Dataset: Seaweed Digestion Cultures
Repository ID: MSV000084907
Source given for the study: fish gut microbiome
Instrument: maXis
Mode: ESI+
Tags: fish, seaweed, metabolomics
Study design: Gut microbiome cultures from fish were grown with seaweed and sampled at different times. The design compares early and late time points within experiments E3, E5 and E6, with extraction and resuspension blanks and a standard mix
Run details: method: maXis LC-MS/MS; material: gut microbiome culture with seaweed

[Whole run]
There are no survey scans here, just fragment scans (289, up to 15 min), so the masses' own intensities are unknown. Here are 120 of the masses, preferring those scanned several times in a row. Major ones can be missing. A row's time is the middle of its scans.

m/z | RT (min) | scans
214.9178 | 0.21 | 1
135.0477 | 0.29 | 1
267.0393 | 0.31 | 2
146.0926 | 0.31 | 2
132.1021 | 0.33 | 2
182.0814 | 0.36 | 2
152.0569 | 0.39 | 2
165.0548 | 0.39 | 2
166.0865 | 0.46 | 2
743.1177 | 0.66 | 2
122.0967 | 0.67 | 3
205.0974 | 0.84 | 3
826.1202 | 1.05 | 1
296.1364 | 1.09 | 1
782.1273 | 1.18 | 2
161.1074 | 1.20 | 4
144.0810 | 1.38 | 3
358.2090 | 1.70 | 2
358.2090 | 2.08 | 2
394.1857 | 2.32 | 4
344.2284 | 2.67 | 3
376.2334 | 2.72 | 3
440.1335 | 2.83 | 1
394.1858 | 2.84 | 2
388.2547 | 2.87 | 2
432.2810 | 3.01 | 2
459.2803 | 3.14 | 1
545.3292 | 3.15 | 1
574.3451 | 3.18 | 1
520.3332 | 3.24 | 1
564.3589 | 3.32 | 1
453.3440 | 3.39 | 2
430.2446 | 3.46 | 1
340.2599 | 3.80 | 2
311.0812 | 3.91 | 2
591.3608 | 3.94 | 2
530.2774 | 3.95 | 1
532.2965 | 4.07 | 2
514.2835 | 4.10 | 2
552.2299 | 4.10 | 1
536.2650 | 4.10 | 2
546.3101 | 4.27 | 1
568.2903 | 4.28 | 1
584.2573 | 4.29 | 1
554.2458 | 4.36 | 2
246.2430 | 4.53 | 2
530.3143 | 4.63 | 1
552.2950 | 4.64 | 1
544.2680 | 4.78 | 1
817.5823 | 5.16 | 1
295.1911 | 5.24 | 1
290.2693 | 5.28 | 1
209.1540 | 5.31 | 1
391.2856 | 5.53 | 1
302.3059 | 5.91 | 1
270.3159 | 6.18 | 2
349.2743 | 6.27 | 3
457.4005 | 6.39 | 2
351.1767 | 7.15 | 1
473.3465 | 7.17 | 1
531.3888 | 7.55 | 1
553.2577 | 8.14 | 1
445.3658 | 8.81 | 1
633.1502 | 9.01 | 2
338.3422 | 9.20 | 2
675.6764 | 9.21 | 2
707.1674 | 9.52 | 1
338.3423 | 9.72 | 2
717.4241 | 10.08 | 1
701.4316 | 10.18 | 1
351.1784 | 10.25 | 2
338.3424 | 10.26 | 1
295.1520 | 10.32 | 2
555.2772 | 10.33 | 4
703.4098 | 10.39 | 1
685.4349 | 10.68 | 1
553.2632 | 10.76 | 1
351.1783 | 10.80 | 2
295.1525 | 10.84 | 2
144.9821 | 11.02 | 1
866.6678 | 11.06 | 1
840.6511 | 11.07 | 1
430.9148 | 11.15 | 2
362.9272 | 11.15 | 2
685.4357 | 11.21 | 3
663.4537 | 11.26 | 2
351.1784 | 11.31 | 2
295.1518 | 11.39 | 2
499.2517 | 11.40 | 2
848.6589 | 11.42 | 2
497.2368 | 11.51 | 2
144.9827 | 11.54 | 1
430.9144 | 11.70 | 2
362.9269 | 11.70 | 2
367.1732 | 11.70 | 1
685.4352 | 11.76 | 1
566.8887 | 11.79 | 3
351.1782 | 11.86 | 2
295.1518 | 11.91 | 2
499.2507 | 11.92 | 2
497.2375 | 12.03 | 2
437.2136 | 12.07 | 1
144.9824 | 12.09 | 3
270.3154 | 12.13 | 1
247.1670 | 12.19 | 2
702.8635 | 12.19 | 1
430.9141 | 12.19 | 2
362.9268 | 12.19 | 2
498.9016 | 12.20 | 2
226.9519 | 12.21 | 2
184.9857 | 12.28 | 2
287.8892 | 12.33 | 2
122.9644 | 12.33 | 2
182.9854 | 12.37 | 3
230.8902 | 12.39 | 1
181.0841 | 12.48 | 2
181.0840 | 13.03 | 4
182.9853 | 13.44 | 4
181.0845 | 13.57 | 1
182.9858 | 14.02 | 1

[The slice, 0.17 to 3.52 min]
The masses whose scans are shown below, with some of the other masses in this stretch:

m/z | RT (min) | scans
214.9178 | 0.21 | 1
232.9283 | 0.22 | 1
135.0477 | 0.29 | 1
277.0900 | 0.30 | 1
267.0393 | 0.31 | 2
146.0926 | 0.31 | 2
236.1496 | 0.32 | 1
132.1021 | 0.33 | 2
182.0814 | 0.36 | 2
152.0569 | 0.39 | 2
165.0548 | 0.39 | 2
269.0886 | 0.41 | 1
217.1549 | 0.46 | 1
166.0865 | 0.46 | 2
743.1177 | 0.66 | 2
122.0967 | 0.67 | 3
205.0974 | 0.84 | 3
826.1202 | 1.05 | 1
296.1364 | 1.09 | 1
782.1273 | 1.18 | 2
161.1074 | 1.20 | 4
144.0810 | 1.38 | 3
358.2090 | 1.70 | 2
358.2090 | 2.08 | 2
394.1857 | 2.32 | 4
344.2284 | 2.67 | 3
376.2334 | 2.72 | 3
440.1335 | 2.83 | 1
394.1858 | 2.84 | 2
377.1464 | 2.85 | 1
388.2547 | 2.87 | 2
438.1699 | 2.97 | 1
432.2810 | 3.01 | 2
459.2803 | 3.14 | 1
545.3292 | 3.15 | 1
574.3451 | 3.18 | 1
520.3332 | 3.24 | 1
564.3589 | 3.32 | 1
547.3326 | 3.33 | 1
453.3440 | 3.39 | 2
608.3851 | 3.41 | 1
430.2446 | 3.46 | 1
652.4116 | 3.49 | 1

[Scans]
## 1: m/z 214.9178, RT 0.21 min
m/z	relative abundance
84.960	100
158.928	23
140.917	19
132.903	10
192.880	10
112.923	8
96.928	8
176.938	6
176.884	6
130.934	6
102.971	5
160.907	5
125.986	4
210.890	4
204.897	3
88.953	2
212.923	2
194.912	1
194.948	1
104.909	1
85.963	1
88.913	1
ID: Likely inorganic or metal-containing ion. Estimated probability 0.80.

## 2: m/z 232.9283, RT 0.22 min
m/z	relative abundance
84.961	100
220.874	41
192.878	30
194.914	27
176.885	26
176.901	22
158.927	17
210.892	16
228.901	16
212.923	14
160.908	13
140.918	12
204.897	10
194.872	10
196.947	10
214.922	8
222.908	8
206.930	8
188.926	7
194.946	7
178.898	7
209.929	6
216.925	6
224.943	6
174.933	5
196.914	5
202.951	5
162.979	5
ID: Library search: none. No confident formula. Losses from the precursor: HF to 212.923, C2H4 to 204.897, C2H2O3 to 158.927.

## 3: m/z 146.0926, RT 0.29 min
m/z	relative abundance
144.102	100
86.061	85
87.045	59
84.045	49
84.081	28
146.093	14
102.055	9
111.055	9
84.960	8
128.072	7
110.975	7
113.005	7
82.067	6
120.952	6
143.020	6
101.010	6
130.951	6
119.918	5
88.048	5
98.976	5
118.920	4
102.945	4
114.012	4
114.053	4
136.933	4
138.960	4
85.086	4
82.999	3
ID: Best ion formula, uncertain: C5H12N3O2+. This spectrum alone may not be enough to confirm it. Estimated probability 0.83.
Annotated peaks: 146.093: precursor; 111.055: C5H7N2O+ (loss of H2O + NH3); 102.055: C4H8NO2+ (loss of CH4N2); 87.045: C4H7O2+ (loss of CH5N3); 86.061: C4H8NO+ (loss of CH4N2O); 84.045: C4H6NO+ (loss of CH6N2O)
Possible structures for C5H11N3O2 [M+H]+ (probability): 4-guanidinobutanoic acid, NC(N)=NCCCC(=O)O 0.28; other 0.72

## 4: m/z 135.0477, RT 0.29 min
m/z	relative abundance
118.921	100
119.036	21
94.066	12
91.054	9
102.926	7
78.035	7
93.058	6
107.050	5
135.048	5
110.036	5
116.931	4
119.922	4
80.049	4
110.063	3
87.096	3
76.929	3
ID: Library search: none. No confident formula.

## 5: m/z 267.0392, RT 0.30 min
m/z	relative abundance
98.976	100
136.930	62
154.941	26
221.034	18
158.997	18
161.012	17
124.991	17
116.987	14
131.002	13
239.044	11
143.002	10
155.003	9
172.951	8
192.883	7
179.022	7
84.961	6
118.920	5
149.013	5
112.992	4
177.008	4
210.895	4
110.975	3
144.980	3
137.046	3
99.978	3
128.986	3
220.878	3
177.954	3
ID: Likely metal adduct ion. Estimated probability 0.59.

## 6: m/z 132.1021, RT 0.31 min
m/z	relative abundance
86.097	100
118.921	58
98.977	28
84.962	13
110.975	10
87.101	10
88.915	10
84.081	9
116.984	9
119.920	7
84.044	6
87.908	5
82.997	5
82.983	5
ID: C6H14NO2+; most likely C6H13NO2 as [M+H]+. No structure assigned. Some main peaks are unassigned, so the spectrum may be mixed.

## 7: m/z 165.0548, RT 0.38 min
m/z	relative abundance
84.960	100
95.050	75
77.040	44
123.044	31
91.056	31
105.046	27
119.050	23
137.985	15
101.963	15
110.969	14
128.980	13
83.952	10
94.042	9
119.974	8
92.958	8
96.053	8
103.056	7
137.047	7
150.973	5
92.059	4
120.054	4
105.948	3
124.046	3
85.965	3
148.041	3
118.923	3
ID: Ion formula C9H9O3+; adduct and structure open.

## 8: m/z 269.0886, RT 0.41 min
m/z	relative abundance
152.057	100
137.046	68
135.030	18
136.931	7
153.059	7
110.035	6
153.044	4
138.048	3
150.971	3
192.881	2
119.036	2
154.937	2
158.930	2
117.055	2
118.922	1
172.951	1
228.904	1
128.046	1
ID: Ion formula C10H13N4O5+; adduct and structure open.

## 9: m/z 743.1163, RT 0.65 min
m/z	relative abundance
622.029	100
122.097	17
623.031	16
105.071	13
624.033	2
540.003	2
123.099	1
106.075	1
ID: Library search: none. No confident formula. Fragments with one fitting formula: 122.097 C8H12N+, 105.071 C8H9+.

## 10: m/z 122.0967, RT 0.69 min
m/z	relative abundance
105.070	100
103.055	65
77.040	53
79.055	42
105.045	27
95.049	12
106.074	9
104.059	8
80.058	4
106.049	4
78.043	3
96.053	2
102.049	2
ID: Best ion formula, uncertain: C8H12N+. This spectrum alone may not be enough to confirm it. Estimated probability 0.72.
Annotated peaks: 105.070: C8H9+ (loss of NH3); 79.055: C6H7+ (loss of C2H5N); 77.040: C6H5+ (loss of C2H7N)

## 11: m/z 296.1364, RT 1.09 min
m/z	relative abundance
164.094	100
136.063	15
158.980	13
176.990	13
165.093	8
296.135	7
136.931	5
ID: [M+H]+ of C12H17N5O4; best candidate, uncertain: n6-ethyladenosine, CCNc1ncnc2c1ncn2C1OC(CO)C(O)C1O. Estimated probability 0.50. Likely class: Purine nucleosides.
Annotated peaks: 296.135: precursor; 164.094: C7H10N5+
Possible structures for C12H17N5O4 [M+H]+ (probability): n6-ethyladenosine, CCNc1ncnc2c1ncn2C1OC(CO)C(O)C1O 0.50; other 0.50

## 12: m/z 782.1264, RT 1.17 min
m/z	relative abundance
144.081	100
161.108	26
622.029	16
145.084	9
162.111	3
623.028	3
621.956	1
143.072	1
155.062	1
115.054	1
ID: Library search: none. No confident formula. Fragments with one fitting formula: 161.108 C10H13N2+, 144.081 C10H10N+.

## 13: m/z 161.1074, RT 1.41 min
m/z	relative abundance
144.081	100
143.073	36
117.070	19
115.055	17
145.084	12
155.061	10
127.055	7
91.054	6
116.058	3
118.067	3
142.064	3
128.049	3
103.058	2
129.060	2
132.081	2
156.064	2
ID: Likely Tryptamine, NCCc1c[nH]c2ccccc12 (C10H12N2, [M+H]+). Estimated probability 0.83. Likely class: Indoles and derivatives.
Annotated peaks: 144.081: C10H10N+ (loss of NH3); 143.073: C10H9N+•; 117.070: C9H9+ (loss of CH4N2); 115.055: C9H7+ (loss of CH6N2); 91.054: C7H7+ (loss of C3H6N2)
Possible structures for C10H12N2 [M+H]+ (probability): Tryptamine, NCCc1c[nH]c2ccccc12 0.83; other 0.17

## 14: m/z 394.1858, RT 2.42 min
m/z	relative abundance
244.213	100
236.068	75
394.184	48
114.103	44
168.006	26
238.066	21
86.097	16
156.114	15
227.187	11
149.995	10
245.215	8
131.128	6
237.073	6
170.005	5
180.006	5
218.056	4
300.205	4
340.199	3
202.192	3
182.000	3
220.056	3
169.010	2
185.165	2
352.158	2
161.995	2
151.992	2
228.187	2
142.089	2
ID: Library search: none. No confident formula. Fragments with one fitting formula: 156.114 C7H14N3O+, 114.103 C5H12N3+, 86.097 C5H12N+. Commonly read as 86.097 (leucine or isoleucine immonium), though other structures fit.

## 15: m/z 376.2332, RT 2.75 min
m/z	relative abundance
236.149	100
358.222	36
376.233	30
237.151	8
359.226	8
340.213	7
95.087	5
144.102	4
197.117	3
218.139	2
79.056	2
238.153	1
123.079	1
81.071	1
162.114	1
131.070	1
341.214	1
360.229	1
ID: A weak lead: LDGTS 8:1;O, C18H33NO7, [M+H]+. Estimated probability 0.66.
Annotated peaks: 376.233: precursor; 358.222: C18H32NO6+ (loss of H2O); 340.213: C18H30NO5+ (loss of 2 H2O); 236.149: C10H22NO5+

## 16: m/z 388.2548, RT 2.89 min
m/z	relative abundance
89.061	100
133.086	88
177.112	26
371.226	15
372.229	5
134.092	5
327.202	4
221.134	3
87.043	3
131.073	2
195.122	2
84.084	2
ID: Likely Octaethylene glycol, OCCOCCOCCOCCOCCOCCOCCOCCO (C16H34O9, [M+NH4]+). Estimated probability 0.90. Likely class: Organooxygen compounds.
Annotated peaks: 327.202: C14H31O8+ (piece *OCCOCCOCCOCCOCCOCCOCCO); 177.112: C8H17O4+ (piece *CCOCCOCCOCCO); 133.086: C6H13O3+ (piece *CCOCCOCCO); 89.061: C4H9O2+ (piece *CCOCCO)
Possible structures for C16H34O9 [M+NH4]+ (probability): Octaethylene glycol, OCCOCCOCCOCCOCCOCCOCCOCCO 0.90; other 0.10

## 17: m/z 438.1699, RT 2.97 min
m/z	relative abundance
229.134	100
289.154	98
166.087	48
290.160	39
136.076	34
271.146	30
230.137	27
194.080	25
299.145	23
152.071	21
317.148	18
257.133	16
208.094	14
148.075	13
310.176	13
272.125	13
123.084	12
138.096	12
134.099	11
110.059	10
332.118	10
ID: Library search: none. No confident formula. Fragments with one fitting formula: 152.071 C8H10NO2+, 136.076 C8H10NO+. Commonly read as 136.076 (tyrosine immonium), though other structures fit.

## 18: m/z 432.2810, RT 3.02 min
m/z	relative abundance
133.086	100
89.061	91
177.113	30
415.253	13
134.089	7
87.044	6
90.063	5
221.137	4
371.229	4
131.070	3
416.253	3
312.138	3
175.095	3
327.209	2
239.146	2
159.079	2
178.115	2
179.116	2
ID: Likely Nonaethylene glycol, OCCOCCOCCOCCOCCOCCOCCOCCOCCO (C18H38O10, [M+NH4]+). Estimated probability 0.88. Likely class: Organooxygen compounds.
Annotated peaks: 371.229: C16H35O9+ (piece *OCCOCCOCCOCCOCCOCCOCCOCCO); 177.113: C8H17O4+ (piece *CCOCCOCCOCCO); 133.086: C6H13O3+ (piece *CCOCCOCCO); 89.061: C4H9O2+ (piece *CCOCCO); 87.044: C4H7O2+
Possible structures for C18H38O10 [M+NH4]+ (probability): Nonaethylene glycol, OCCOCCOCCOCCOCCOCCOCCOCCOCCO 0.88; other 0.12

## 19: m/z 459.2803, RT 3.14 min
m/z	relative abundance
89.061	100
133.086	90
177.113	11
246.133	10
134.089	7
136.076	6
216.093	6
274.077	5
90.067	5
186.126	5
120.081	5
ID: Likely decaethylene glycol, OCCOCCOCCOCCOCCOCCOCCOCCOCCOCCO (C20H42O11, [M+H]+). Estimated probability 0.88.
Annotated peaks: 177.113: C8H17O4+ (piece *CCOCCOCCOCCO); 133.086: C6H13O3+ (piece *CCOCCOCCO); 89.061: C4H9O2+ (piece *CCOCCO)
Possible structures for C20H42O11 [M+H]+ (probability): decaethylene glycol, OCCOCCOCCOCCOCCOCCOCCOCCOCCOCCO 0.88; other 0.12

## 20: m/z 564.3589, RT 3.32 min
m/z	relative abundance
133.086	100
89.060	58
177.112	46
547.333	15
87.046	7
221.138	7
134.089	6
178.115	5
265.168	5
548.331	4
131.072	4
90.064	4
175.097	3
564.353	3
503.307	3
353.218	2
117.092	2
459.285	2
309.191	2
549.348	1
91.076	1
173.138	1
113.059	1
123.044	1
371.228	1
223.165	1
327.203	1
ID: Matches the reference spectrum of dodecaethylene glycol. Formula C24H50O13, ion [M+NH4]+, structure OCCOCCOCCOCCOCCOCCOCCOCCOCCOCCOCCOCCO. Stereochemistry is not determined.
Annotated peaks: 547.333: C24H51O13+ (loss of NH3); 503.307: C22H47O12+ (piece *OCCOCCOCCOCCOCCOCCOCCOCCOCCOCCOCCO); 309.191: C14H29O7+ (piece *CCOCCOCCOCCOCCOCCOCCO); 221.138: C10H21O5+ (piece *CCOCCOCCOCCOCCO); 177.112: C8H17O4+ (piece *CCOCCOCCOCCO); 175.097: C8H15O4+; 133.086: C6H13O3+ (piece *CCOCCOCCO); 117.092: C6H13O2+; 91.076: C4H11O2+ (piece *CCOCCO); 89.060: C4H9O2+ (piece *CCOCCO)

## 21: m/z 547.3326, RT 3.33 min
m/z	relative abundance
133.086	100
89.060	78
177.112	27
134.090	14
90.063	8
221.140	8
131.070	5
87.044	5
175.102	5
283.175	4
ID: Comes out with scan 20, and the two masses fit one molecule, C24H50O13, as [M+NH4]+ there and [M+H]+ here. [M+H]+ of C24H50O13; best candidate, uncertain: dodecaethylene glycol, OCCOCCOCCOCCOCCOCCOCCOCCOCCOCCOCCOCCO. Estimated probability 0.69. Likely class: Organooxygen compounds.
Annotated peaks: 283.175: C12H27O7+; 177.112: C8H17O4+; 133.086: C6H13O3+; 131.070: C6H11O3+; 89.060: C4H9O2+; 87.044: C4H7O2+
Possible structures for C24H50O13 [M+H]+ (probability): dodecaethylene glycol, OCCOCCOCCOCCOCCOCCOCCOCCOCCOCCOCCOCCO 0.69; other 0.31

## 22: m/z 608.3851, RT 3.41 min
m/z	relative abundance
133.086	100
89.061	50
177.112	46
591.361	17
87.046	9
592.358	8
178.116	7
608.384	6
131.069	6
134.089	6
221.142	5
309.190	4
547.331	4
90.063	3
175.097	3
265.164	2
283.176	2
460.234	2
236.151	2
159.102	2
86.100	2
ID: Likely HO-PEG13-OH, OCCOCCOCCOCCOCCOCCOCCOCCOCCOCCOCCOCCOCCO (C26H54O14, [M+NH4]+). Estimated probability 0.85.
Annotated peaks: 608.384: precursor; 592.358: C25H54NO14+ (loss of CH4); 591.361: C26H55O14+ (loss of NH3); 177.112: C8H17O4+ (piece *CCOCCOCCOCCO); 133.086: C6H13O3+ (piece *CCOCCOCCO); 89.061: C4H9O2+ (piece *CCOCCO)
Possible structures for C26H54O14 [M+NH4]+ (probability): HO-PEG13-OH, OCCOCCOCCOCCOCCOCCOCCOCCOCCOCCOCCOCCOCCO 0.85; other 0.15

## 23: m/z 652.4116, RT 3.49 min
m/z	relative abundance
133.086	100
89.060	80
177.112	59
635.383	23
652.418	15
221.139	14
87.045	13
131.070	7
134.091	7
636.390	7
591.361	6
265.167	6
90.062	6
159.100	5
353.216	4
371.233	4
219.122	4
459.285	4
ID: Likely HO-PEG14-OH, OCCOCCOCCOCCOCCOCCOCCOCCOCCOCCOCCOCCOCCOCCO (C28H58O15, [M+NH4]+). Estimated probability 0.86. Likely class: Organooxygen compounds.
Annotated peaks: 652.418: precursor; 591.361: C26H55O14+ (piece *OCCOCCOCCOCCOCCOCCOCCOCCOCCOCCOCCOCCOCCO); 221.139: C10H21O5+ (piece *CCOCCOCCOCCOCCO); 133.086: C6H13O3+ (piece *CCOCCOCCO); 131.070: C6H11O3+; 89.060: C4H9O2+ (piece *CCOCCO); 87.045: C4H7O2+
Possible structures for C28H58O15 [M+NH4]+ (probability): HO-PEG14-OH, OCCOCCOCCOCCOCCOCCOCCOCCOCCOCCOCCOCCOCCOCCO 0.86; other 0.14

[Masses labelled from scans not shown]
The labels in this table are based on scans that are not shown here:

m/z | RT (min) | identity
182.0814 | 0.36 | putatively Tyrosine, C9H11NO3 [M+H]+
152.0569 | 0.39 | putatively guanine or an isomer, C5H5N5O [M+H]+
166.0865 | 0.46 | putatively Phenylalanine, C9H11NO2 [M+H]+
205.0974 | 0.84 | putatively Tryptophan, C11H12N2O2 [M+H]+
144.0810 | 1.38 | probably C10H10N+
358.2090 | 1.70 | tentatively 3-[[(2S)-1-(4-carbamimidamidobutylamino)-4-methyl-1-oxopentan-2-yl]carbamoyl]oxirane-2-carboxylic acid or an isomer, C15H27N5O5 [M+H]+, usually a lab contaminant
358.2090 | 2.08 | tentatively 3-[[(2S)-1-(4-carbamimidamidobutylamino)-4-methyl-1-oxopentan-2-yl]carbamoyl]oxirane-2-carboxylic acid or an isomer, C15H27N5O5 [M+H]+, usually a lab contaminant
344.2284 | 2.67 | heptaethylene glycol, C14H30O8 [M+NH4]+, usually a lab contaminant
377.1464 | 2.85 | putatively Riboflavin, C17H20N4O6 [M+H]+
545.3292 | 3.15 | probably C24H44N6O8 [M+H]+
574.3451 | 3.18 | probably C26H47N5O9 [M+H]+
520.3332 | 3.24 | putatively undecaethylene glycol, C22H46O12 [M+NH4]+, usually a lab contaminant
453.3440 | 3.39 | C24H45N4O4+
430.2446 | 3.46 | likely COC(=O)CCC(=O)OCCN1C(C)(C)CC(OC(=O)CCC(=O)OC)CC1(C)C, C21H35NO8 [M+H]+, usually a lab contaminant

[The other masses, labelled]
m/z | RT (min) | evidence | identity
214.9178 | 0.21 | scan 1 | probably an inorganic or metal-containing ion
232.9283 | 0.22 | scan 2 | unknown
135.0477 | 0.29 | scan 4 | unknown
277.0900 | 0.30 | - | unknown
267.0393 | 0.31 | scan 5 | probably a metal adduct ion
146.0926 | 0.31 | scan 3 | tentatively C5H12N3O2+
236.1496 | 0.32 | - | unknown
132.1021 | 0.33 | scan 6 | probably C6H13NO2 [M+H]+ (the spectrum may be mixed)
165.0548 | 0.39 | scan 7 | probably C9H9O3+
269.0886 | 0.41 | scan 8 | probably C10H13N4O5+
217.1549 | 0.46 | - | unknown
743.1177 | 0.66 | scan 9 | unknown
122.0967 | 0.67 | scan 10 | tentatively C8H12N+
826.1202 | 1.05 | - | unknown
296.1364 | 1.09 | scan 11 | tentatively n6-ethyladenosine, C12H17N5O4 [M+H]+
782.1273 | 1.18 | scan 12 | unknown
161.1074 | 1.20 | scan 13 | likely Tryptamine, C10H12N2 [M+H]+
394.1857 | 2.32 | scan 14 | unknown
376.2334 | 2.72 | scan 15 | tentatively LDGTS 8:1;O, C18H33NO7 [M+H]+
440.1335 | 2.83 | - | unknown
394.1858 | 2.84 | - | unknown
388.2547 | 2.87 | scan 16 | likely Octaethylene glycol, C16H34O9 [M+NH4]+, usually a lab contaminant
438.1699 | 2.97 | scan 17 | unknown
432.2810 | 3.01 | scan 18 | likely Nonaethylene glycol, C18H38O10 [M+NH4]+, usually a lab contaminant
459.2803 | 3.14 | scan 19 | likely decaethylene glycol, C20H42O11 [M+H]+, usually a lab contaminant
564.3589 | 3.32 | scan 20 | putatively dodecaethylene glycol, C24H50O13 [M+NH4]+, usually a lab contaminant
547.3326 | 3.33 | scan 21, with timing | probably [M+H]+ of the molecule that gives 564.3589 (putatively dodecaethylene glycol), usually a lab contaminant
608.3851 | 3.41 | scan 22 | likely HO-PEG13-OH, C26H54O14 [M+NH4]+, usually a lab contaminant
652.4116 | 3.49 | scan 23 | likely HO-PEG14-OH, C28H58O15 [M+NH4]+, usually a lab contaminant

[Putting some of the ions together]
- At 3.32 min, 2 masses probably come from one molecule, putatively dodecaethylene glycol (C24H50O13), usually a lab contaminant: 564.3589 [M+NH4]+ and 547.3326 [M+H]+.